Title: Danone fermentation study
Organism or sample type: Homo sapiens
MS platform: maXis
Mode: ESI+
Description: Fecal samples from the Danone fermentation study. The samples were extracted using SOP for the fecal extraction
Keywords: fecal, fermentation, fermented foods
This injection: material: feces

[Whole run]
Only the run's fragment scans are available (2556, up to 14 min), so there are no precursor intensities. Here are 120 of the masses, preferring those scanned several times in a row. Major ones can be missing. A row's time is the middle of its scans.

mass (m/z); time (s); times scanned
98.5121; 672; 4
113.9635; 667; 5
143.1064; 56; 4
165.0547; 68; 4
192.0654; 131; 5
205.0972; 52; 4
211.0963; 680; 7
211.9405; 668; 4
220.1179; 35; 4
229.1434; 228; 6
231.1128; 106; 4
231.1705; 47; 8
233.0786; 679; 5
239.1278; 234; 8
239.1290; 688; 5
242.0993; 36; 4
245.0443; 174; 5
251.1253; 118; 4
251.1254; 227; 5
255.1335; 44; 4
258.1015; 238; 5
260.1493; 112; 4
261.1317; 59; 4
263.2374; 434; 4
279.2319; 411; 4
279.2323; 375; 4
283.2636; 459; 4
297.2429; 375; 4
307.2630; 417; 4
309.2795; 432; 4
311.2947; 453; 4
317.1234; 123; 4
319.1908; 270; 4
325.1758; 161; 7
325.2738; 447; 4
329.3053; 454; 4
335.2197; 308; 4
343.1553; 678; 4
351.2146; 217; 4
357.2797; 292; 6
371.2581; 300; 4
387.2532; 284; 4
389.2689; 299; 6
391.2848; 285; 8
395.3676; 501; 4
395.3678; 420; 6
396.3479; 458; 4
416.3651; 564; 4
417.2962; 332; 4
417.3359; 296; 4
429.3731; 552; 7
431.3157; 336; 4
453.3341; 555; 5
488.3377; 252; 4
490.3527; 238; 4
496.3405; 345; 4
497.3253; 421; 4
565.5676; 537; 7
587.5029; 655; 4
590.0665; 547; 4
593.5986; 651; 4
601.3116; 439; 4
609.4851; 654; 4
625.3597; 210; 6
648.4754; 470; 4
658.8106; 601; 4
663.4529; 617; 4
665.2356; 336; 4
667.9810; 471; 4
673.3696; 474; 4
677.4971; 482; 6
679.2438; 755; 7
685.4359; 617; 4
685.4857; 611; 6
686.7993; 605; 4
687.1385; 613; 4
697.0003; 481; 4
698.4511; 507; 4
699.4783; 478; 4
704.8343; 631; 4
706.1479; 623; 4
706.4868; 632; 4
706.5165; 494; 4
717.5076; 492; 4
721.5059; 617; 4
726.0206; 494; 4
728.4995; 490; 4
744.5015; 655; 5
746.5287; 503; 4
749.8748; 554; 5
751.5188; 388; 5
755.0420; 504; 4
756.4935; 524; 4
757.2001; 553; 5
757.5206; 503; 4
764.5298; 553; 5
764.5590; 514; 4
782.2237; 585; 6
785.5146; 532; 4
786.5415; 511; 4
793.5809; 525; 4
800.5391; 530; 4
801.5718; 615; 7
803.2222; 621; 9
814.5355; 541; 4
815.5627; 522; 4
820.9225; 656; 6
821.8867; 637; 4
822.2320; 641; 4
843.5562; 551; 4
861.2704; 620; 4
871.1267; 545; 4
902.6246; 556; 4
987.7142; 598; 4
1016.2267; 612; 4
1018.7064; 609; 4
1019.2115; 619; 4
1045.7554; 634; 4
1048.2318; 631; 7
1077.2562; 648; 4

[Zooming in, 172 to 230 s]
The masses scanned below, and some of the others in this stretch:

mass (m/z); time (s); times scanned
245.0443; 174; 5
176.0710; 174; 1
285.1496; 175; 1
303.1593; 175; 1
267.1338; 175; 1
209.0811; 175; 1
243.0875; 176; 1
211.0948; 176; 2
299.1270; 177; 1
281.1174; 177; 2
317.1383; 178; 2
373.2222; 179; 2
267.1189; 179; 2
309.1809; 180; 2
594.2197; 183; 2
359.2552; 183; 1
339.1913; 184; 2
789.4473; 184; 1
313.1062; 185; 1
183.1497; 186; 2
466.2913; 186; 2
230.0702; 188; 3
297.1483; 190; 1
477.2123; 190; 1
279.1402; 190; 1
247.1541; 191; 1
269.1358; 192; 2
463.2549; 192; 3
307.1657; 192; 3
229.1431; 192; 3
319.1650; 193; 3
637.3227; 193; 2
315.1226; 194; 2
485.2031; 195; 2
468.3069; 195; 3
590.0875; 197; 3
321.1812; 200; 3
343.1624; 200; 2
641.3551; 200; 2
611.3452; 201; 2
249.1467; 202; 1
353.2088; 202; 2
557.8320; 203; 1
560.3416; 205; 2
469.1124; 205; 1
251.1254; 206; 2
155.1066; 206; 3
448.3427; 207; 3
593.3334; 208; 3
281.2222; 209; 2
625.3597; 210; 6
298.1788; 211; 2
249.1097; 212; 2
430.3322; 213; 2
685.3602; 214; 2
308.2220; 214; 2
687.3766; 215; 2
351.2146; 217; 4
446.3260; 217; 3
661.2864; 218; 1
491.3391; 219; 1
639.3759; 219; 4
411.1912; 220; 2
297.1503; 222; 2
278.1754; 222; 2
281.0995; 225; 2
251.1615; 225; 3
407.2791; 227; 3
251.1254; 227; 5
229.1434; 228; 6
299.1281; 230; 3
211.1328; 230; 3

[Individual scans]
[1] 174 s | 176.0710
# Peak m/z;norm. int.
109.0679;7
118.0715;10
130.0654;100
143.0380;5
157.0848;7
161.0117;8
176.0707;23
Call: Likely formula C10H9NO2 ([M+H]+, ion C10H10NO2+). Confidence 0.98.
Peak formulas, by exact mass:
- 130.0654 C9H8N+ loss of CH2O2
- 176.0707 precursor
Ranked candidates for C10H9NO2 [M+H]+:
- Indole-3-acetic acid, O=C(O)Cc1c[nH]c2ccccc12: 30%
- other: 70%

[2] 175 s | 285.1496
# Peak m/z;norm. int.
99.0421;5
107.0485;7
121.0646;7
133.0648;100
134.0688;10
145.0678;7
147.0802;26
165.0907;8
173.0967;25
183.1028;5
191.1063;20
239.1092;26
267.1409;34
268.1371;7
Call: Likely formula C18H20O3 ([M+H]+, ion C18H21O3+). Confidence 0.82.
Peak formulas, by exact mass:
- 107.0485 C7H7O+
- 121.0646 C8H9O+
- 133.0648 C9H9O+
- 147.0802 C10H11O+
- 165.0907 C10H13O2+
- 173.0967 C12H13O+
- 191.1063 C12H15O2+ loss of C6H6O
Ranked candidates:
- CC1c2cc(CCCO)ccc2OC1c1ccc(O)cc1 as [M+H]+: 7%
- Enterodiol, OCC(Cc1cccc(O)c1)C(CO)Cc1cccc(O)c1 as [M+H-H2O]+: 5%
- other: 88%

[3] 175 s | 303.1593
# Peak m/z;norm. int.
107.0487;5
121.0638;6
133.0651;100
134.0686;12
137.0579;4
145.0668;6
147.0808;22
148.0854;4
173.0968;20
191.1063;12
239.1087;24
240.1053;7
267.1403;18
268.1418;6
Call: Tentatively Enterodiol, OCC(Cc1cccc(O)c1)C(CO)Cc1cccc(O)c1 (C18H22O4, [M+H]+). Confidence 0.52.
Peak formulas, by exact mass:
- 107.0487 C7H7O+
- 121.0638 C8H9O+
- 133.0651 C9H9O+
- 147.0808 C10H11O+
- 173.0968 C12H13O+
- 191.1063 C12H15O2+
Ranked candidates for C18H22O4 [M+H]+:
- Enterodiol, OCC(Cc1cccc(O)c1)C(CO)Cc1cccc(O)c1: 52%
- other: 48%

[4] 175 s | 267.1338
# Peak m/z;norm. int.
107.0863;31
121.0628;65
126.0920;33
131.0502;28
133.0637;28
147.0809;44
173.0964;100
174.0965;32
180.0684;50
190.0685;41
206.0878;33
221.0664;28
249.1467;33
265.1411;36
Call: Best ion formula, uncertain: C13H19N2O4+. The call may need more than this one scan.

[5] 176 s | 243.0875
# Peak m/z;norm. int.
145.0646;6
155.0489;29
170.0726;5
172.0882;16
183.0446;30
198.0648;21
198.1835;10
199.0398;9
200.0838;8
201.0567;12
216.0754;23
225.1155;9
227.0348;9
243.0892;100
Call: Losses from the precursor: HCN to 216.0754, CH3NO to 198.0648.

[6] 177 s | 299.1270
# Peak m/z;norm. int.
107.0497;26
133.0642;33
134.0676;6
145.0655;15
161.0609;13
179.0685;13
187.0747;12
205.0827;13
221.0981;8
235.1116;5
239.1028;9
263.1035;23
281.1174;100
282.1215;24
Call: Best ion formula, uncertain: C18H19O4+. Another ion of the same compound would help confirm this. Confidence 0.89.
Peak formulas, by exact mass:
- 107.0497 C7H7O+
- 133.0642 C9H9O+
- 145.0655 C10H9O+
- 187.0747 C12H11O2+
- 235.1116 C17H15O+ loss of CH2O2 + H2O
- 281.1174 C18H17O3+ loss of H2O

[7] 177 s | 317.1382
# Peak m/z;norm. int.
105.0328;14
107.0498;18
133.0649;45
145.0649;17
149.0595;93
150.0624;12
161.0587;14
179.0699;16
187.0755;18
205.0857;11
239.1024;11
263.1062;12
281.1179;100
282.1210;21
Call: Ion formula C18H21O5+; adduct and structure open. Confidence 1.00.
Peak formulas, by exact mass:
- 105.0328 C7H5O+
- 107.0498 C7H7O+
- 133.0649 C9H9O+
- 145.0649 C10H9O+
- 149.0595 C9H9O2+
- 161.0587 C10H9O2+
- 179.0699 C10H11O3+
- 187.0755 C12H11O2+
- 205.0857 C12H13O3+
- 263.1062 C18H15O2+ loss of 3 H2O
- 281.1179 C18H17O3+ loss of 2 H2O

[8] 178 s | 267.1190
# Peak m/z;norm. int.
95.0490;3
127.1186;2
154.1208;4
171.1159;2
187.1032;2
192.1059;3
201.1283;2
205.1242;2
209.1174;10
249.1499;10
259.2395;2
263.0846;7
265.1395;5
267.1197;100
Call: Best ion formula, uncertain: C12H20NaO5+. This scan alone may not settle the call.

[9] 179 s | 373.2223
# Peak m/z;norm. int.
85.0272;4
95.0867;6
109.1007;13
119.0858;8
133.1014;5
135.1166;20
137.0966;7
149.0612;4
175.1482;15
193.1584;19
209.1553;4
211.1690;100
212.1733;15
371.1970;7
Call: [M+H]+ of C19H32O7; a weak lead is CC1=C(CCC(C)OC2OC(CO)C(O)C(O)C2O)C(C)(C)CC(=O)C1 or something close to it. Confidence 0.54.
Peak formulas, by exact mass:
- 109.1007 C8H13+
- 119.0858 C9H11+
- 133.1014 C10H13+
- 135.1166 C10H15+
- 137.0966 C9H13O+
- 175.1482 C13H19+
- 193.1584 C13H21O+
- 211.1690 C13H23O2+

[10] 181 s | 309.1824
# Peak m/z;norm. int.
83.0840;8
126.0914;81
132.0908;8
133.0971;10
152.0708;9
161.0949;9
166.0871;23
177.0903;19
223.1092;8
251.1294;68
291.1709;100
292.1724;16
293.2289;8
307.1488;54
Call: Losses from the precursor: H2O to 291.1709. Low-mass fragments fit 152.0708 C8H10NO2+, 133.0971 C5H13N2O2+, 126.0914 C7H12NO+.

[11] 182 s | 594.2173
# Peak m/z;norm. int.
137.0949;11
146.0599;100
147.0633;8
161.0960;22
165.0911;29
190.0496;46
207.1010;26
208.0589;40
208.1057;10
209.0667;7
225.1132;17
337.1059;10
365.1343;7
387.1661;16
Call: [M+H]+ of C28H35NO13; a weak lead is CC(=CC=CCC(C)C(O)CC(=O)O)C(=O)OCC1OC(OC2(C(=O)O)CC(=O)Nc3ccccc32)C(O)C(O)C1O or something close to it. Confidence 0.56.
Peak formulas, by exact mass:
- 146.0599 C9H8NO+
- 161.0960 C11H13O+
- 165.0911 C10H13O2+
- 190.0496 C10H8NO3+
- 207.1010 C12H15O3+
- 337.1059 C20H17O5+
- 387.1661 C18H27O9+

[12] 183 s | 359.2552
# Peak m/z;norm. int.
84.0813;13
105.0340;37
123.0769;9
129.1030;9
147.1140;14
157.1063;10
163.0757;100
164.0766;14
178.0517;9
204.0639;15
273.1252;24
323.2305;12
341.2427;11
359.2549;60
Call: Candidate ion formulas, none certain: C18H35N2O5+ 0.21. Low-mass fragments fit 84.0813 C5H10N+.

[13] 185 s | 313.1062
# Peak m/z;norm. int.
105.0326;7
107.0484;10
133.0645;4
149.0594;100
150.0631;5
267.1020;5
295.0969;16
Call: Likely formula C18H16O5 ([M+H]+, ion C18H17O5+). Confidence 0.94.
Peak formulas, by exact mass:
- 105.0326 C7H5O+
- 107.0484 C7H7O+
- 133.0645 C9H9O+
- 149.0594 C9H9O2+
- 267.1020 C17H15O3+ loss of CH2O2
- 295.0969 C18H15O4+ loss of H2O

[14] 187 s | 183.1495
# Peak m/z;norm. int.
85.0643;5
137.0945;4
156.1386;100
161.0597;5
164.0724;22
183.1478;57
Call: Likely formula C10H18N2O ([M+H]+, ion C10H19N2O+). Confidence 0.91.
Peak formulas, by exact mass:
- 85.0643 C5H9O+ loss of C5H10N2
- 156.1386 C9H18NO+ loss of HCN
- 183.1478 precursor
Ranked candidates for C10H18N2O [M+H]+:
- 2-methyl-2-(oxolan-2-ylmethylamino)butanenitrile, CCC(C)(C#N)NCC1CCCO1: 4%
- 2-(oxolan-2-ylmethylamino)pentanenitrile, CCCC(C#N)NCC1CCCO1: 3%
- CN(CC1CCCO1)C(C)(C)C#N: 3%
- other: 90%

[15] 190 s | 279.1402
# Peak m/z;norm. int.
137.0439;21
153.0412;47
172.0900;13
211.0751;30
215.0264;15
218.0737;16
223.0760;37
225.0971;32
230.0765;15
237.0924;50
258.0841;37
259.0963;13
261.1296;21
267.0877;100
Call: Losses from the precursor: H2O to 261.1296, C3H6 to 237.0924.

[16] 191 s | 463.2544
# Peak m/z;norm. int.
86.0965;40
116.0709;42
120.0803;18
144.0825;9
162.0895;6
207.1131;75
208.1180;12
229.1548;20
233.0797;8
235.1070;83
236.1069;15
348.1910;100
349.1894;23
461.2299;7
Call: Likely formula C23H34N4O6 ([M+H]+, ion C23H35N4O6+). Confidence 0.95.
Peak formulas, by exact mass:
- 86.0965 C5H12N+
- 116.0709 C5H10NO2+
- 120.0803 C8H10N+
- 207.1131 C11H15N2O2+
- 229.1548 C11H21N2O3+
- 233.0797 C13H13O4+
- 235.1070 C12H15N2O3+
- 236.1069 C16H14NO+
- 348.1910 C18H26N3O4+
- 349.1894 C22H25N2O2+
Ranked candidates for C23H34N4O6 [M+H]+:
- CCC(C)C(NC(=O)C(Cc1ccccc1)NC(=O)C(N)CO)C(=O)N1CCCC1C(=O)O (in silico): 7%
- CC(C)CC(NC(=O)C(Cc1ccccc1)NC(=O)C(N)CO)C(=O)N1CCCC1C(=O)O (in silico): 7%
- other: 86%

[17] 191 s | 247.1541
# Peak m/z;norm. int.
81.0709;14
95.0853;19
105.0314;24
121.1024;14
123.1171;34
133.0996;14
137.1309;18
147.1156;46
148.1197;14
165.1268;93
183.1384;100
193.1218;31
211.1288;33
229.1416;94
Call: Best ion formula, uncertain: C12H23O5+. Another ion of the same compound would help confirm this.

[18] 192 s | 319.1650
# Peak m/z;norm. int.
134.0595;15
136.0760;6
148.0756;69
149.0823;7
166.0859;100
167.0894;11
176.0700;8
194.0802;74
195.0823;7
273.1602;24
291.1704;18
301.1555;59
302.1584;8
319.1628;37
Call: Likely formula C17H22N2O4 ([M+H]+, ion C17H23N2O4+). Confidence 0.96.
Peak formulas, by exact mass:
- 134.0595 C8H8NO+
- 136.0760 C8H10NO+
- 148.0756 C9H10NO+
- 166.0859 C9H12NO2+
- 176.0700 C10H10NO2+
- 194.0802 C10H12NO3+
- 273.1602 C16H21N2O2+ loss of CH2O2
- 291.1704 C16H23N2O3+ loss of CO
- 301.1555 C17H21N2O3+ loss of H2O
- 319.1628 precursor

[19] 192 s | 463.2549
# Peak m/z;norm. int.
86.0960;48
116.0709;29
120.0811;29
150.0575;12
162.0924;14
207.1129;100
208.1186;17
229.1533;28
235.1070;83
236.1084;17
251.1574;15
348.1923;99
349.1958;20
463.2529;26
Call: Likely formula C23H34N4O6 ([M+H]+, ion C23H35N4O6+). Confidence 0.94. Likely class: Polypeptides.
Peak formulas, by exact mass:
- 86.0960 C5H12N+
- 116.0709 C5H10NO2+
- 120.0811 C8H10N+
- 207.1129 C11H15N2O2+
- 229.1533 C11H21N2O3+
- 235.1070 C12H15N2O3+
- 348.1923 C18H26N3O4+
- 463.2529 precursor
Ranked candidates for C23H34N4O6 [M+H]+:
- CCC(C)C(NC(=O)C(Cc1ccccc1)NC(=O)C(N)CO)C(=O)N1CCCC1C(=O)O (in silico): 7%
- CC(C)CC(NC(=O)C(Cc1ccccc1)NC(=O)C(N)CO)C(=O)N1CCCC1C(=O)O (in silico): 7%
- other: 86%

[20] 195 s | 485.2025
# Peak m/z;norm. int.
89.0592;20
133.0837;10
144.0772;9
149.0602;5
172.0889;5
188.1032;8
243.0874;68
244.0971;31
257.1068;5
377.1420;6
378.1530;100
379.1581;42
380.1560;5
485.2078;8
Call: Best ion formula, uncertain: C23H33O11+. This scan alone may not settle the call. Confidence 0.81.
Peak formulas, by exact mass:
- 89.0592 C4H9O2+
- 149.0602 C9H9O2+
- 377.1420 C16H25O10+
- 378.1530 C16H26O10+•

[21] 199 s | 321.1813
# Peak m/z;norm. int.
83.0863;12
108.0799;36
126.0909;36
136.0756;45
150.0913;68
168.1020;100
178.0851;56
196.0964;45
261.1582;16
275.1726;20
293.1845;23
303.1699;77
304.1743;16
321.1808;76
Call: Ion formula C17H25N2O4+; adduct and structure open. Confidence 1.00.
Peak formulas, by exact mass:
- 83.0863 C6H11+
- 108.0799 C7H10N+
- 126.0909 C7H12NO+
- 136.0756 C8H10NO+
- 150.0913 C9H12NO+
- 168.1020 C9H14NO2+
- 196.0964 C10H14NO3+
- 293.1845 C16H25N2O3+ loss of CO
- 303.1699 C17H23N2O3+ loss of H2O
- 321.1808 precursor

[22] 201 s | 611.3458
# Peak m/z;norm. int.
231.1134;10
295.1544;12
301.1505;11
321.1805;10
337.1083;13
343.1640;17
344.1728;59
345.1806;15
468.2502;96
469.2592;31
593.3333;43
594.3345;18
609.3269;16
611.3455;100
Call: Likely formula C33H46N4O7 ([M+H]+, ion C33H47N4O7+). Confidence 0.92.
Peak formulas, by exact mass:
- 231.1134 C13H15N2O2+
- 301.1505 C12H21N4O5+
- 321.1805 C17H25N2O4+
- 337.1083 C20H17O5+
- 343.1640 C19H23N2O4+
- 344.1728 C19H24N2O4+•
- 345.1806 C19H25N2O4+
- 469.2592 C28H37O6+
- 593.3333 C33H45N4O6+ loss of H2O
- 611.3455 precursor

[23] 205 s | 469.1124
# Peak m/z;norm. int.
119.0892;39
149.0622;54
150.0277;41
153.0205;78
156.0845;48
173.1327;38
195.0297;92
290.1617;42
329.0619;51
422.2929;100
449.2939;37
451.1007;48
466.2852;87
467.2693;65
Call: Losses from the precursor: H2O to 451.1007. Low-mass fragments fit 173.1327 C13H17+.

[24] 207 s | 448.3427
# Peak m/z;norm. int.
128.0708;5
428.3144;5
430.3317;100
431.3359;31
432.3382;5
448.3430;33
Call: Ion formula C27H46NO4+; adduct and structure open. Confidence 1.00.
Peak formulas, by exact mass:
- 128.0708 C6H10NO2+
- 430.3317 C27H44NO3+ loss of H2O
- 448.3430 precursor

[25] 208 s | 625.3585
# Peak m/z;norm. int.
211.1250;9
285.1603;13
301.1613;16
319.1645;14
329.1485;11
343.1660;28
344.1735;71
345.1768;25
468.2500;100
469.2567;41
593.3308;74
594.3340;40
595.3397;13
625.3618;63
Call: Likely formula C34H48N4O7 ([M+H]+, ion C34H49N4O7+). Confidence 0.90.
Peak formulas, by exact mass:
- 285.1603 C17H21N2O2+
- 319.1645 C17H23N2O4+
- 329.1485 C18H21N2O4+
- 343.1660 C19H23N2O4+
- 344.1735 C19H24N2O4+•
- 468.2500 C26H34N3O5+
- 593.3308 C33H45N4O6+ loss of CH4O
- 625.3618 precursor

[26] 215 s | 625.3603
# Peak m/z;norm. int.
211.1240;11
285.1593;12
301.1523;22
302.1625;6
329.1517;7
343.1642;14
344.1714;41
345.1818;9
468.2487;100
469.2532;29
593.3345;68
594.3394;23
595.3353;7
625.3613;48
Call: Likely formula C34H48N4O7 ([M+H]+, ion C34H49N4O7+). Confidence 0.90.
Peak formulas, by exact mass:
- 285.1593 C17H21N2O2+
- 301.1523 C14H23NO6+•
- 343.1642 C19H23N2O4+
- 344.1714 C16H26NO7+
- 345.1818 C19H25N2O4+
- 468.2487 C26H34N3O5+
- 593.3345 C33H45N4O6+ loss of CH4O
- 625.3613 precursor

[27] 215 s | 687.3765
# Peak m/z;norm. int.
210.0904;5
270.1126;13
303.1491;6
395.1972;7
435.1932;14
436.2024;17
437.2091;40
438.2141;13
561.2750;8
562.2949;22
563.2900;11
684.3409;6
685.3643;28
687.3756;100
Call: No annotation.

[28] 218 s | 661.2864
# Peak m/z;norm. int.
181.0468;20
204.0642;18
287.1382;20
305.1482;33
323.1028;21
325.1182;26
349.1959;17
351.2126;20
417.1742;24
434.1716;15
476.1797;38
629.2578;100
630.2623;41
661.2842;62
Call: Likely formula C35H40N4O9 ([M+H]+, ion C35H41N4O9+). Confidence 0.99.
Peak formulas, by exact mass:
- 204.0642 C9H8N4O2+•
- 287.1382 C16H19N2O3+
- 305.1482 C16H21N2O4+
- 323.1028 C18H15N2O4+
- 325.1182 C18H17N2O4+
- 351.2126 C15H31N2O7+
- 417.1742 C17H27N3O9+•
- 434.1716 C24H24N3O5+
- 476.1797 C26H26N3O6+
- 629.2578 C34H37N4O8+ loss of CH4O
- 661.2842 precursor
Ranked candidates for C35H40N4O9 [M+H]+:
- COC(=O)C1C(=O)c2c([nH]c(Cc3[nH]c(C=O)c(C)c3CCO)c2C)C1c1[nH]c(CC2NC(=O)C(C3CO3)=C2C)c(C)c1CCC(=O)O (in silico): 10%
- COC(=O)C1C(=O)c2c([nH]c(Cc3[nH]c(C=O)c(C)c3CCO)c2C)C1c1[nH]c(C=C2NC(=O)C(CCO)=C2C)c(C)c1CCC(=O)O (in silico): 6%
- other: 84%

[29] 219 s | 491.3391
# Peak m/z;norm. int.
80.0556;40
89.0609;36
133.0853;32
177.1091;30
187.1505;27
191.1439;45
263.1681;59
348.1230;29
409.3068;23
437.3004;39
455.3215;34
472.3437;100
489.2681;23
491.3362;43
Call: Best ion formula, uncertain: C29H47O6+. This scan alone may not settle the call. Some main peaks are unassigned, so the spectrum may be mixed.

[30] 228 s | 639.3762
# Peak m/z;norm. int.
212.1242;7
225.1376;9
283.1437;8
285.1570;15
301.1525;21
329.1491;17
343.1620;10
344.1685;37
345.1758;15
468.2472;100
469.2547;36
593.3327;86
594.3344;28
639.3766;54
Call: Likely formula C35H50N4O7 ([M+H]+, ion C35H51N4O7+). Confidence 0.88. Likely class: Tetrapyrroles and derivatives.
Peak formulas, by exact mass:
- 212.1242 C6H18N3O5+
- 225.1376 C15H17N2+
- 283.1437 C17H19N2O2+
- 285.1570 C14H23NO5+•
- 301.1525 C14H23NO6+•
- 329.1491 C18H21N2O4+
- 345.1758 C14H25N4O6+
- 468.2472 C26H34N3O5+
- 469.2547 C26H35N3O5+•
- 593.3327 C33H45N4O6+ loss of C2H6O
- 639.3766 precursor

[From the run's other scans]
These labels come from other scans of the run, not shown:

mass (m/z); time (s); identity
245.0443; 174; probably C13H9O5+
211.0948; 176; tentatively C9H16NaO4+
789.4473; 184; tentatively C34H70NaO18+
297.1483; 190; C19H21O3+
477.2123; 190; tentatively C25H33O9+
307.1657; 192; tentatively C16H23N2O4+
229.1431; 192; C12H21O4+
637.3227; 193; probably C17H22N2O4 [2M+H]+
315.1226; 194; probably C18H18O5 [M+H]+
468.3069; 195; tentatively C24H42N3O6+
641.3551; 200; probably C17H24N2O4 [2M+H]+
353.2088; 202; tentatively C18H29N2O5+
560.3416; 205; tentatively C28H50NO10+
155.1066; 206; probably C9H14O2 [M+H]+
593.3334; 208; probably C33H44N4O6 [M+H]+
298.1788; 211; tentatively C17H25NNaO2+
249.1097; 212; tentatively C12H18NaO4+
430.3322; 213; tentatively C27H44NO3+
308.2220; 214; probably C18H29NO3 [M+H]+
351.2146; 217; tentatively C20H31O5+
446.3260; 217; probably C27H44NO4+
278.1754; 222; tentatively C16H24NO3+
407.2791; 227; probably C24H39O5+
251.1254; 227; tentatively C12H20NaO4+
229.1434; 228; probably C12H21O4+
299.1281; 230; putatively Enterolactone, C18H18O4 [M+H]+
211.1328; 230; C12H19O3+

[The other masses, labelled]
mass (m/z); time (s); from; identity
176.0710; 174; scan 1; probably C10H9NO2 [M+H]+
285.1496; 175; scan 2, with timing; probably [M+H-H2O]+ of the molecule that gives 303.1593 (tentatively Enterodiol)
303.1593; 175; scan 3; tentatively Enterodiol, C18H22O4 [M+H]+
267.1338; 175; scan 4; tentatively C13H19N2O4+
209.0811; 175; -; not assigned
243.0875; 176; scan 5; not assigned
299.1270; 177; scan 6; tentatively C18H19O4+
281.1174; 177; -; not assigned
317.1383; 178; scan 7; C18H21O5+
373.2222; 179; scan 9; tentatively CC1=C(CCC(C)OC2OC(CO)C(O)C(O)C2O)C(C)(C)CC(=O)C1 or an isomer, C19H32O7 [M+H]+
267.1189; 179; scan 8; tentatively C12H20NaO5+
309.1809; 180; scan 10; not assigned
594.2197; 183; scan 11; tentatively CC(=CC=CCC(C)C(O)CC(=O)O)C(=O)OCC1OC(OC2(C(=O)O)CC(=O)Nc3ccccc32)C(O)C(O)C1O or an isomer, C28H35NO13 [M+H]+
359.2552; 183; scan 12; not assigned
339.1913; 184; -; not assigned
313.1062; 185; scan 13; probably C18H16O5 [M+H]+
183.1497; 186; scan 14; probably C10H18N2O [M+H]+
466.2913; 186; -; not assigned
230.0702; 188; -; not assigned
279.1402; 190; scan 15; not assigned
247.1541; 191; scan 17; tentatively C12H23O5+
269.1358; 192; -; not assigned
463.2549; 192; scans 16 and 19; probably C23H34N4O6 [M+H]+
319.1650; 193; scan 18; probably C17H22N2O4 [M+H]+
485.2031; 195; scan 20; tentatively C23H33O11+
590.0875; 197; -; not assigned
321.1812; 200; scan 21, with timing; probably [M+H]+ of the molecule that gives 641.3551 (C17H24N2O4)
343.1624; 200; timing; probably [M+Na]+ of the molecule that gives 641.3551 (C17H24N2O4)
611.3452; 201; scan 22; probably C33H46N4O7 [M+H]+
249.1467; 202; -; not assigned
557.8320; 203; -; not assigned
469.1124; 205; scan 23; not assigned
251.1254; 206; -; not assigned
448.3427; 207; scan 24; C27H46NO4+
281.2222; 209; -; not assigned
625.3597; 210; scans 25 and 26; probably C34H48N4O7 [M+H]+
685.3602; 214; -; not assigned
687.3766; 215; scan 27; not assigned
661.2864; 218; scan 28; probably C35H40N4O9 [M+H]+
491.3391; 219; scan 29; tentatively C29H47O6+ (the spectrum may be mixed)
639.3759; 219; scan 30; probably C35H50N4O7 [M+H]+
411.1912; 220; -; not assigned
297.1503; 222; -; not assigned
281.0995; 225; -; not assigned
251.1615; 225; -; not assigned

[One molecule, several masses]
- At 175 s, 2 masses probably come from one molecule, tentatively Enterodiol (C18H22O4): 303.1593 [M+H]+ and 285.1496 [M+H-H2O]+.
- At 200 s, 3 masses probably come from one molecule, C17H24N2O4: 641.3551 [2M+H]+, 321.1812 [M+H]+ and 343.1624 [M+Na]+.